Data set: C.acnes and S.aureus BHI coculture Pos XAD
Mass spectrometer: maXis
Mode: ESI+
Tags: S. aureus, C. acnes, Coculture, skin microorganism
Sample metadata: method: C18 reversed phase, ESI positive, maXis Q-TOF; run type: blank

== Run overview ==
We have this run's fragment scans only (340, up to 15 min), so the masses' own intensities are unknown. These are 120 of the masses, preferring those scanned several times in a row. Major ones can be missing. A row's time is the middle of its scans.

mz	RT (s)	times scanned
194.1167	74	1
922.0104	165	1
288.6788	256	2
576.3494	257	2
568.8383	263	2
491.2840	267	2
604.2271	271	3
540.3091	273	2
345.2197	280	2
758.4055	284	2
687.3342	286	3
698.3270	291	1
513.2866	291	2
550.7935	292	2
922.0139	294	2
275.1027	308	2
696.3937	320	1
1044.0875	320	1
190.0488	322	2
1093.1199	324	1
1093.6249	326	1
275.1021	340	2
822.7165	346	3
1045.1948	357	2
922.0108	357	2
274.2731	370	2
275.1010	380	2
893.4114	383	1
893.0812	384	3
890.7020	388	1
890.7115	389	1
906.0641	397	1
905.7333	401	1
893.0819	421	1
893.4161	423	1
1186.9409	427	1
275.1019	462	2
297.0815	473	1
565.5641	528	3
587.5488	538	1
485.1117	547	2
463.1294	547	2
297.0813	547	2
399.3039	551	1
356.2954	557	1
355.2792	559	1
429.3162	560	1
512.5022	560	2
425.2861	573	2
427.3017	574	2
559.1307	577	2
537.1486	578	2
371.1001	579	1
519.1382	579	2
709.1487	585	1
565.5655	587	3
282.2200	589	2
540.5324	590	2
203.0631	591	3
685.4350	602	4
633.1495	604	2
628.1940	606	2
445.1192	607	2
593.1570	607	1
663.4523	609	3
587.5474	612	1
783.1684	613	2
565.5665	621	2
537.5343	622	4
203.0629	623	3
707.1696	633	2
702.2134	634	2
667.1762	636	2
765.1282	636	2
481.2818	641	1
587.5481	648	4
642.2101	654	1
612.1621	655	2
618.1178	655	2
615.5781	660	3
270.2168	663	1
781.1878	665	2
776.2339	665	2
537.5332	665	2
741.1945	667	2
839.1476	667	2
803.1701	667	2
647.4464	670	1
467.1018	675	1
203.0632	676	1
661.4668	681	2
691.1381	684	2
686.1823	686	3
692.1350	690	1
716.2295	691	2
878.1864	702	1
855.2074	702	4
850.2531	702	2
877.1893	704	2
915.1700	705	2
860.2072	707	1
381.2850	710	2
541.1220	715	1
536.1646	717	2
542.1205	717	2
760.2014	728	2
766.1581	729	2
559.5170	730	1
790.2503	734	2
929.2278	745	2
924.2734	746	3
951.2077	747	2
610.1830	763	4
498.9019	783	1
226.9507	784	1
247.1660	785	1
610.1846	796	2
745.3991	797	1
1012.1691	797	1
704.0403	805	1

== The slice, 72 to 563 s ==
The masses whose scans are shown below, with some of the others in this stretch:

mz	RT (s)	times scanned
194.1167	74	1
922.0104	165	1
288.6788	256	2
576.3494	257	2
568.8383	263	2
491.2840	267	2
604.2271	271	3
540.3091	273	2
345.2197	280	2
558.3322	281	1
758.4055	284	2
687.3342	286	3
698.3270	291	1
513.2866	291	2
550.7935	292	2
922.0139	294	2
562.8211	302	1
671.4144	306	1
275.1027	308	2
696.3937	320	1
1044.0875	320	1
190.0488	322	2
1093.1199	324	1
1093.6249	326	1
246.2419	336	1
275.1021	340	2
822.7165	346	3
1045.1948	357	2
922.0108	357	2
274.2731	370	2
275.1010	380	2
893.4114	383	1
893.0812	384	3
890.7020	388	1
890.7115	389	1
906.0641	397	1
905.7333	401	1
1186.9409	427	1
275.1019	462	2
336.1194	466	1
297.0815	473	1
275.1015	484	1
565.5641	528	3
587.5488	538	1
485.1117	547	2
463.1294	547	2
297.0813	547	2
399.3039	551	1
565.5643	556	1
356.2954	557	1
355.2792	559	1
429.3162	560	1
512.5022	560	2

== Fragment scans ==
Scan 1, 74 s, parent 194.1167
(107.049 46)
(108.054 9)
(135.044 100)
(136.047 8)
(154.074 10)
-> Tentative composition C11H16NO2+. This scan alone may not settle the call. Estimated probability 0.90.
Assigned peaks:
107.049 C7H7O+ (loss of C4H9NO)
135.044 C8H7O2+ (loss of C3H9N)

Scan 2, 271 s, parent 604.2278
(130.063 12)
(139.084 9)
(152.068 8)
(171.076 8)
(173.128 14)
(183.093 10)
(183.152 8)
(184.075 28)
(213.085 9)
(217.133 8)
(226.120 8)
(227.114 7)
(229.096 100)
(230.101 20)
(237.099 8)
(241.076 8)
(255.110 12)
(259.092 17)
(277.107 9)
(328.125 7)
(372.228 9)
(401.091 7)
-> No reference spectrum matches. No confident formula. Small ions: 171.076 C7H11N2O3+.

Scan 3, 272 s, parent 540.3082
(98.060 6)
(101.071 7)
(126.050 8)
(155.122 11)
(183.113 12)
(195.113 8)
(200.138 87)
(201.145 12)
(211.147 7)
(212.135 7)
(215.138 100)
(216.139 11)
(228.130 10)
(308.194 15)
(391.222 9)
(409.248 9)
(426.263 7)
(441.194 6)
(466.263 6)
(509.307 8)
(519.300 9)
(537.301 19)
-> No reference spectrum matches. No confident formula. Small ions: 101.071 C4H9N2O+, 98.060 C5H8NO+.

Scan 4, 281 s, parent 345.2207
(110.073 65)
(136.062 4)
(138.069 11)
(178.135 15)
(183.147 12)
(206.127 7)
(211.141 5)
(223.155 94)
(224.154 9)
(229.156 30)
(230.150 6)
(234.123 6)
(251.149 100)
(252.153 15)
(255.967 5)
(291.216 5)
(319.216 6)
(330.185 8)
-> Probably not a sample metabolite as such: magnesium adduct ion, MgC13H34N2O5Na+. Estimated probability 0.51.

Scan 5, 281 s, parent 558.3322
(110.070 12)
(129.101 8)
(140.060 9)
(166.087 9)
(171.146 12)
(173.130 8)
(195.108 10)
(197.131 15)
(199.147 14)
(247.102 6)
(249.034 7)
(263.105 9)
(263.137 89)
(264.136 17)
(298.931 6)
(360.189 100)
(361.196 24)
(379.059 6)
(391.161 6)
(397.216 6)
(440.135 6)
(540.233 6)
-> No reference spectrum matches. No confident formula. Small ions: 166.087 C9H12NO2+, 110.070 C5H8N3+.

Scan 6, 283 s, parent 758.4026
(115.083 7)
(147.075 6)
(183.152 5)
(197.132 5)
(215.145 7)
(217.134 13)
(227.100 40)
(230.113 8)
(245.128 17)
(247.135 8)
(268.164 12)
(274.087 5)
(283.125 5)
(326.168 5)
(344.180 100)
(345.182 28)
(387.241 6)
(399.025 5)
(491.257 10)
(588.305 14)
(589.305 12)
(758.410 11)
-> Ion C37H56N7O10+, likely [M+H]+ of C37H55N7O10; structure open. This scan alone may not settle the call. Estimated probability 0.81.
Chance of each structure for C37H55N7O10 [M+H]+:
CC(NC(=O)C(N)C(C)C)C(=O)N1CCCC1C(=O)NC(Cc1ccccc1)C(=O)N1CCCC1C(=O)NC(CCC(=O)O)C(=O)NC(C(=O)O)C(C)C (in silico): 18%
none of these: 82%
Assigned peaks:
197.132 C15H17+
217.134 C13H17N2O+
245.128 C14H17N2O2+
268.164 C13H22N3O3+
387.241 C26H31N2O+
588.305 C34H42N3O6+
758.410 C37H56N7O10+ (precursor)

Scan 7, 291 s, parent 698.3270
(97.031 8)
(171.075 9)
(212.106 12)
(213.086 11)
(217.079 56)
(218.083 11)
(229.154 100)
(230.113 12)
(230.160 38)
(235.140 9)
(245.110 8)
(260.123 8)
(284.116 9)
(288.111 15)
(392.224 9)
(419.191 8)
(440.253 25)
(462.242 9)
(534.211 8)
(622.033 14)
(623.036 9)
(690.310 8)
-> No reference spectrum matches. No confident formula. Small ions: 171.075 C7H11N2O3+.

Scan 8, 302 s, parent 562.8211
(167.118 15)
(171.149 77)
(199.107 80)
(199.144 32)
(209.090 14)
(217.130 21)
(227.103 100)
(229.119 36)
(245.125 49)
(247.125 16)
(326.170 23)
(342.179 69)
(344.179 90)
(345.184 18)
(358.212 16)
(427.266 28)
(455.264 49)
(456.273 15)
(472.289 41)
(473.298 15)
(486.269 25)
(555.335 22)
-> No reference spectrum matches. No confident formula. Small ions: 167.118 C9H15N2O+.

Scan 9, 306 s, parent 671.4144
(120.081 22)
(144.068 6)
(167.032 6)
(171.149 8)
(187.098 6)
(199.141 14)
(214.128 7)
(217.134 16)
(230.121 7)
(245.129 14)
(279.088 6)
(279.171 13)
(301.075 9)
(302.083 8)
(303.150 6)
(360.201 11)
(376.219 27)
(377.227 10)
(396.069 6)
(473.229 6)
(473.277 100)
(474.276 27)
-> Ion C35H55N6O7+, likely [M+H]+ of C35H54N6O7; structure open. This scan alone may not settle the call. Estimated probability 0.77.
Chance of each structure for C35H54N6O7 [M+H]+:
CC(C)CC(NC(=O)C(Cc1ccccc1)NC(=O)C1CCCN1C(=O)C1CCCN1C(=O)C(NC(=O)C(N)C(C)C)C(C)C)C(=O)O: 41%
CCC(C)C(NC(=O)C(Cc1ccccc1)NC(=O)C1CCCN1C(=O)C1CCCN1C(=O)C(NC(=O)C(N)C(C)C)C(C)C)C(=O)O (in silico): 4%
none of these: 55%
Assigned peaks:
120.081 C8H10N+
171.149 C9H19N2O+
214.128 C8H16N5O2+
217.134 C13H17N2O+
245.129 C14H17N2O2+
279.171 C18H21N3+•
303.150 C20H19N2O+
376.219 C15H30N5O6+
473.229 C25H33N2O7+ (loss of C10H22N4)
473.277 C25H37N4O5+ (loss of C10H18N2O2)

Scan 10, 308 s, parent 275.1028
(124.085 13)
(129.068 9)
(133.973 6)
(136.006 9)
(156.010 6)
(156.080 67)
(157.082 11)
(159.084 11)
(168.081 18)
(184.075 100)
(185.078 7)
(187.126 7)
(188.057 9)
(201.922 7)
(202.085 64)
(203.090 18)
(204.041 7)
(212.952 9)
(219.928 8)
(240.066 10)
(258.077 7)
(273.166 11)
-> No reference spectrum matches. Formula candidates: C14H15N2O4+ 0.64. Top candidate: [M+H]+ of C14H14N2O4. Assuming C14H15N2O4+: fragment formulas: 258.077 C14H12NO4+, 240.066 C14H10NO3+, 202.085 C12H12NO2+, 184.075 C12H10NO+, 168.081 C12H10N+, 156.080 C11H10N+. Losses from the precursor: H2O + NH3 to 240.066.

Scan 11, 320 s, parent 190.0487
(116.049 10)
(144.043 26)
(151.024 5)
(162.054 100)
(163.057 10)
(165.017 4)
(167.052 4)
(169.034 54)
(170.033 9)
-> Tentative composition C10H8NO3+. This spectrum alone may not be enough to confirm it. Estimated probability 0.61.
Chance of each structure for C10H7NO3 [M+H]+:
Kynurenic acid, O=C(O)c1cc(=O)c2ccccc2[nH]1: 15%
8-hydroxy-2-quinolinecarboxylic acid, O=C(O)c1ccc2cccc(O)c2n1: 4%
none of these: 81%
Assigned peaks:
116.049 C8H6N+ (loss of C2H2O3)
144.043 C9H6NO+ (loss of CH2O2)
162.054 C9H8NO2+ (loss of CO)

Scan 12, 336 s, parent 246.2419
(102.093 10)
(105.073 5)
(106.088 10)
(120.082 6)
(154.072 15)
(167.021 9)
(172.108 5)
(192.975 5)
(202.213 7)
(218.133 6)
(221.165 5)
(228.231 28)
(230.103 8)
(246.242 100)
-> Ion C14H32NO2+, likely [M+H]+ of C14H31NO2; structure open.

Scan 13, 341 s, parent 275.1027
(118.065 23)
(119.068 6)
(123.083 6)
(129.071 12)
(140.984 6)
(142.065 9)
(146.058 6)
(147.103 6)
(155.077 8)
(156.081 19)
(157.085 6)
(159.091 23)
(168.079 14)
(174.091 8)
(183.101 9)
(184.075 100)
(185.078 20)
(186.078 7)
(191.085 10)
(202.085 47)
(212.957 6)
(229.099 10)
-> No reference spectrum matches. Formula candidates: C14H15N2O4+ 0.82. Top candidate: [M+H]+ of C14H14N2O4. Assuming C14H15N2O4+: fragment formulas: 202.085 C12H12NO2+, 184.075 C12H10NO+, 174.091 C11H12NO+, 159.091 C10H11N2+, 156.081 C11H10N+, 142.065 C10H8N+, 118.065 C8H8N+.

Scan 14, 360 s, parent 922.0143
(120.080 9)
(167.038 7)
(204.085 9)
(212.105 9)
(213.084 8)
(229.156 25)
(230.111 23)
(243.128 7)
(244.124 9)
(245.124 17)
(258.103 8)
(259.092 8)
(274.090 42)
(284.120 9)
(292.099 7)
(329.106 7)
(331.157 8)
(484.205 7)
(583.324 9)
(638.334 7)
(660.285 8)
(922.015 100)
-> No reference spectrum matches. No confident formula. Small ions: 120.080 C8H10N+.

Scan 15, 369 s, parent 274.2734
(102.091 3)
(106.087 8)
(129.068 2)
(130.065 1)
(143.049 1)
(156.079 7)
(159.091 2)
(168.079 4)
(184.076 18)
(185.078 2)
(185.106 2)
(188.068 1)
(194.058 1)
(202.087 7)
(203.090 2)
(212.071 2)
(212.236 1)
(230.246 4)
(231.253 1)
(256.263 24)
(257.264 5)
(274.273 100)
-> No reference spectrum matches. No confident formula. Losses from the precursor: H2O to 256.263. Small ions: 102.091 C5H12NO+.

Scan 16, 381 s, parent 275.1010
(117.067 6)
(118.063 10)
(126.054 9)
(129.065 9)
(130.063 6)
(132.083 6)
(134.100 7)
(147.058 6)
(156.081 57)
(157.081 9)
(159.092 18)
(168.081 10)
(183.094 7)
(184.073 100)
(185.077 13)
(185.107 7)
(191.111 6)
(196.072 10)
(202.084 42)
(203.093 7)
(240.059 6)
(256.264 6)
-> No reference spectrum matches. No confident formula. Small ions: 156.081 C11H10N+, 129.065 C5H9N2O2+.

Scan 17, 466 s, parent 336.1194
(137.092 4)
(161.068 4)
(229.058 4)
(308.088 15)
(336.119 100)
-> Tentative composition C18H19NNaO4+. Estimated probability 0.62.
Assigned peaks:
308.088 C16H15NNaO4+ (loss of C2H4)
336.119 C18H19NNaO4+ (precursor)

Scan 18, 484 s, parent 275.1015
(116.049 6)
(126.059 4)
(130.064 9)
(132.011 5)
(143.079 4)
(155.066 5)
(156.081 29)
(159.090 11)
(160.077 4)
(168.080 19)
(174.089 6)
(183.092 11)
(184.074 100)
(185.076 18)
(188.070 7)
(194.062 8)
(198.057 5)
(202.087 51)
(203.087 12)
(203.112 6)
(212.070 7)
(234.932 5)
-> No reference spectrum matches. Formula candidates: C14H15N2O4+ 0.80. Top candidate: [M+H]+ of C14H14N2O4. Assuming C14H15N2O4+: fragments: 212.070 C13H10NO2+, 202.087 C12H12NO2+, 188.070 C11H10NO2+, 183.092 C12H11N2+, 168.080 C12H10N+, 156.081 C11H10N+, 130.064 C9H8N+, 116.049 C8H6N+.

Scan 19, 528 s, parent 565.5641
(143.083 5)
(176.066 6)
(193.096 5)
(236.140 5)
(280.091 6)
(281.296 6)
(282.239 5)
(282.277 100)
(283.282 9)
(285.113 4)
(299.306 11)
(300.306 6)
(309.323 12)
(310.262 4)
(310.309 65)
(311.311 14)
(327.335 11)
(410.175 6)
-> [M+H]+ of C36H72N2O2; probably N-[2-(hexadecanoylamino)ethyl]octadecanamide, CCCCCCCCCCCCCCCCCC(=O)NCCNC(=O)CCCCCCCCCCCCCCC or a near isomer. Estimated probability 0.71.
Assigned peaks:
281.296 C18H37N2+
282.277 C18H36NO+
299.306 C18H39N2O+
310.309 C20H40NO+
327.335 C20H43N2O+

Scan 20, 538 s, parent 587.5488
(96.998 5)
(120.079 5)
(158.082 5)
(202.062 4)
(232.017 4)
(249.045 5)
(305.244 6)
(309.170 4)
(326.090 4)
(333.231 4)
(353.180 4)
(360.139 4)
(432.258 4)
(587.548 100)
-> Tentative composition C36H72N2NaO2+. This ion alone may not settle the call.

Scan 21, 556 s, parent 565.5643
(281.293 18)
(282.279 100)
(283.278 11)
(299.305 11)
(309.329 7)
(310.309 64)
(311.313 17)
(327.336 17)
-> [M+H]+ of C36H72N2O2; probably N-[2-(hexadecanoylamino)ethyl]octadecanamide, CCCCCCCCCCCCCCCCCC(=O)NCCNC(=O)CCCCCCCCCCCCCCC or a near isomer. Estimated probability 0.73. Likely class: Fatty Acyls.
Assigned peaks:
281.293 C18H37N2+
282.279 C18H36NO+
299.305 C18H39N2O+
310.309 C20H40NO+
327.336 C20H43N2O+

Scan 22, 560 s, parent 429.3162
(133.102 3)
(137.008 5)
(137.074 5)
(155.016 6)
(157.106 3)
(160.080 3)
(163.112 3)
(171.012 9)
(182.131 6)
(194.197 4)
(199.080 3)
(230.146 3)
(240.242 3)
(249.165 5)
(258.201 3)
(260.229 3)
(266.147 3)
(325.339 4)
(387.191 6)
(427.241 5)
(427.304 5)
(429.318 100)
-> Tentative composition C22H46NaO6+. This ion alone may not settle the call.

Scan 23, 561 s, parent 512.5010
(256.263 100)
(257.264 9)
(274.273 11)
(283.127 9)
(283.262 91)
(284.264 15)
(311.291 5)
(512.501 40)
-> Ion formula C32H66NO3+; adduct and structure open. This scan alone may not settle the call. Estimated probability 0.97.
Assigned peaks:
256.263 C16H34NO+
274.273 C16H36NO2+
283.262 C18H35O2+
512.501 C32H66NO3+ (precursor)

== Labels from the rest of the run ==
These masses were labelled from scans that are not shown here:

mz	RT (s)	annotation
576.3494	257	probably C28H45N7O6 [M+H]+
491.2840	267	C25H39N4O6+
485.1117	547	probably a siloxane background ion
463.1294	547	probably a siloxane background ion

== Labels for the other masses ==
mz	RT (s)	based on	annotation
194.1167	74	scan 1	tentatively C11H16NO2+
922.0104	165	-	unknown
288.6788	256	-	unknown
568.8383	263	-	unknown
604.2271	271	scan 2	unknown
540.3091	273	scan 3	unknown
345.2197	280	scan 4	probably a magnesium adduct ion
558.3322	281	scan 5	unknown
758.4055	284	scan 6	probably C37H55N7O10 [M+H]+
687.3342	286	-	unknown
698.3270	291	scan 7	unknown
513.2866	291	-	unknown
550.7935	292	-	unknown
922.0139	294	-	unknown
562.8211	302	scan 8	unknown
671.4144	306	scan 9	probably C35H54N6O7 [M+H]+
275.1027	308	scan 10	unknown
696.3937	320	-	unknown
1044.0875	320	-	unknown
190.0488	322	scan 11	tentatively C10H8NO3+
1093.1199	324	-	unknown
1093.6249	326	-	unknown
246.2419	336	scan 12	probably C14H31NO2 [M+H]+
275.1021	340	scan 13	unknown
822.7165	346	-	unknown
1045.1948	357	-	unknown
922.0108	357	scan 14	unknown
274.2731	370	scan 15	unknown
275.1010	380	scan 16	unknown
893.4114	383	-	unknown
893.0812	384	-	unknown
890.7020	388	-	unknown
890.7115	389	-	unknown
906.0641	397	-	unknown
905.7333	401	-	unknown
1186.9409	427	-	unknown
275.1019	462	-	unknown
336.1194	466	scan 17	tentatively C18H19NNaO4+
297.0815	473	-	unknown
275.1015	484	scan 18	unknown
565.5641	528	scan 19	likely N-[2-(hexadecanoylamino)ethyl]octadecanamide or an isomer, C36H72N2O2 [M+H]+, usually a lab contaminant
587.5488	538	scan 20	tentatively C36H72N2NaO2+
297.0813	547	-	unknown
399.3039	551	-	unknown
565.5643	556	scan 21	likely N-[2-(hexadecanoylamino)ethyl]octadecanamide or an isomer, C36H72N2O2 [M+H]+, usually a lab contaminant
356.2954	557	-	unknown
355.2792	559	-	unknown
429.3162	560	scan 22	tentatively C22H46NaO6+
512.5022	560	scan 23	probably C32H66NO3+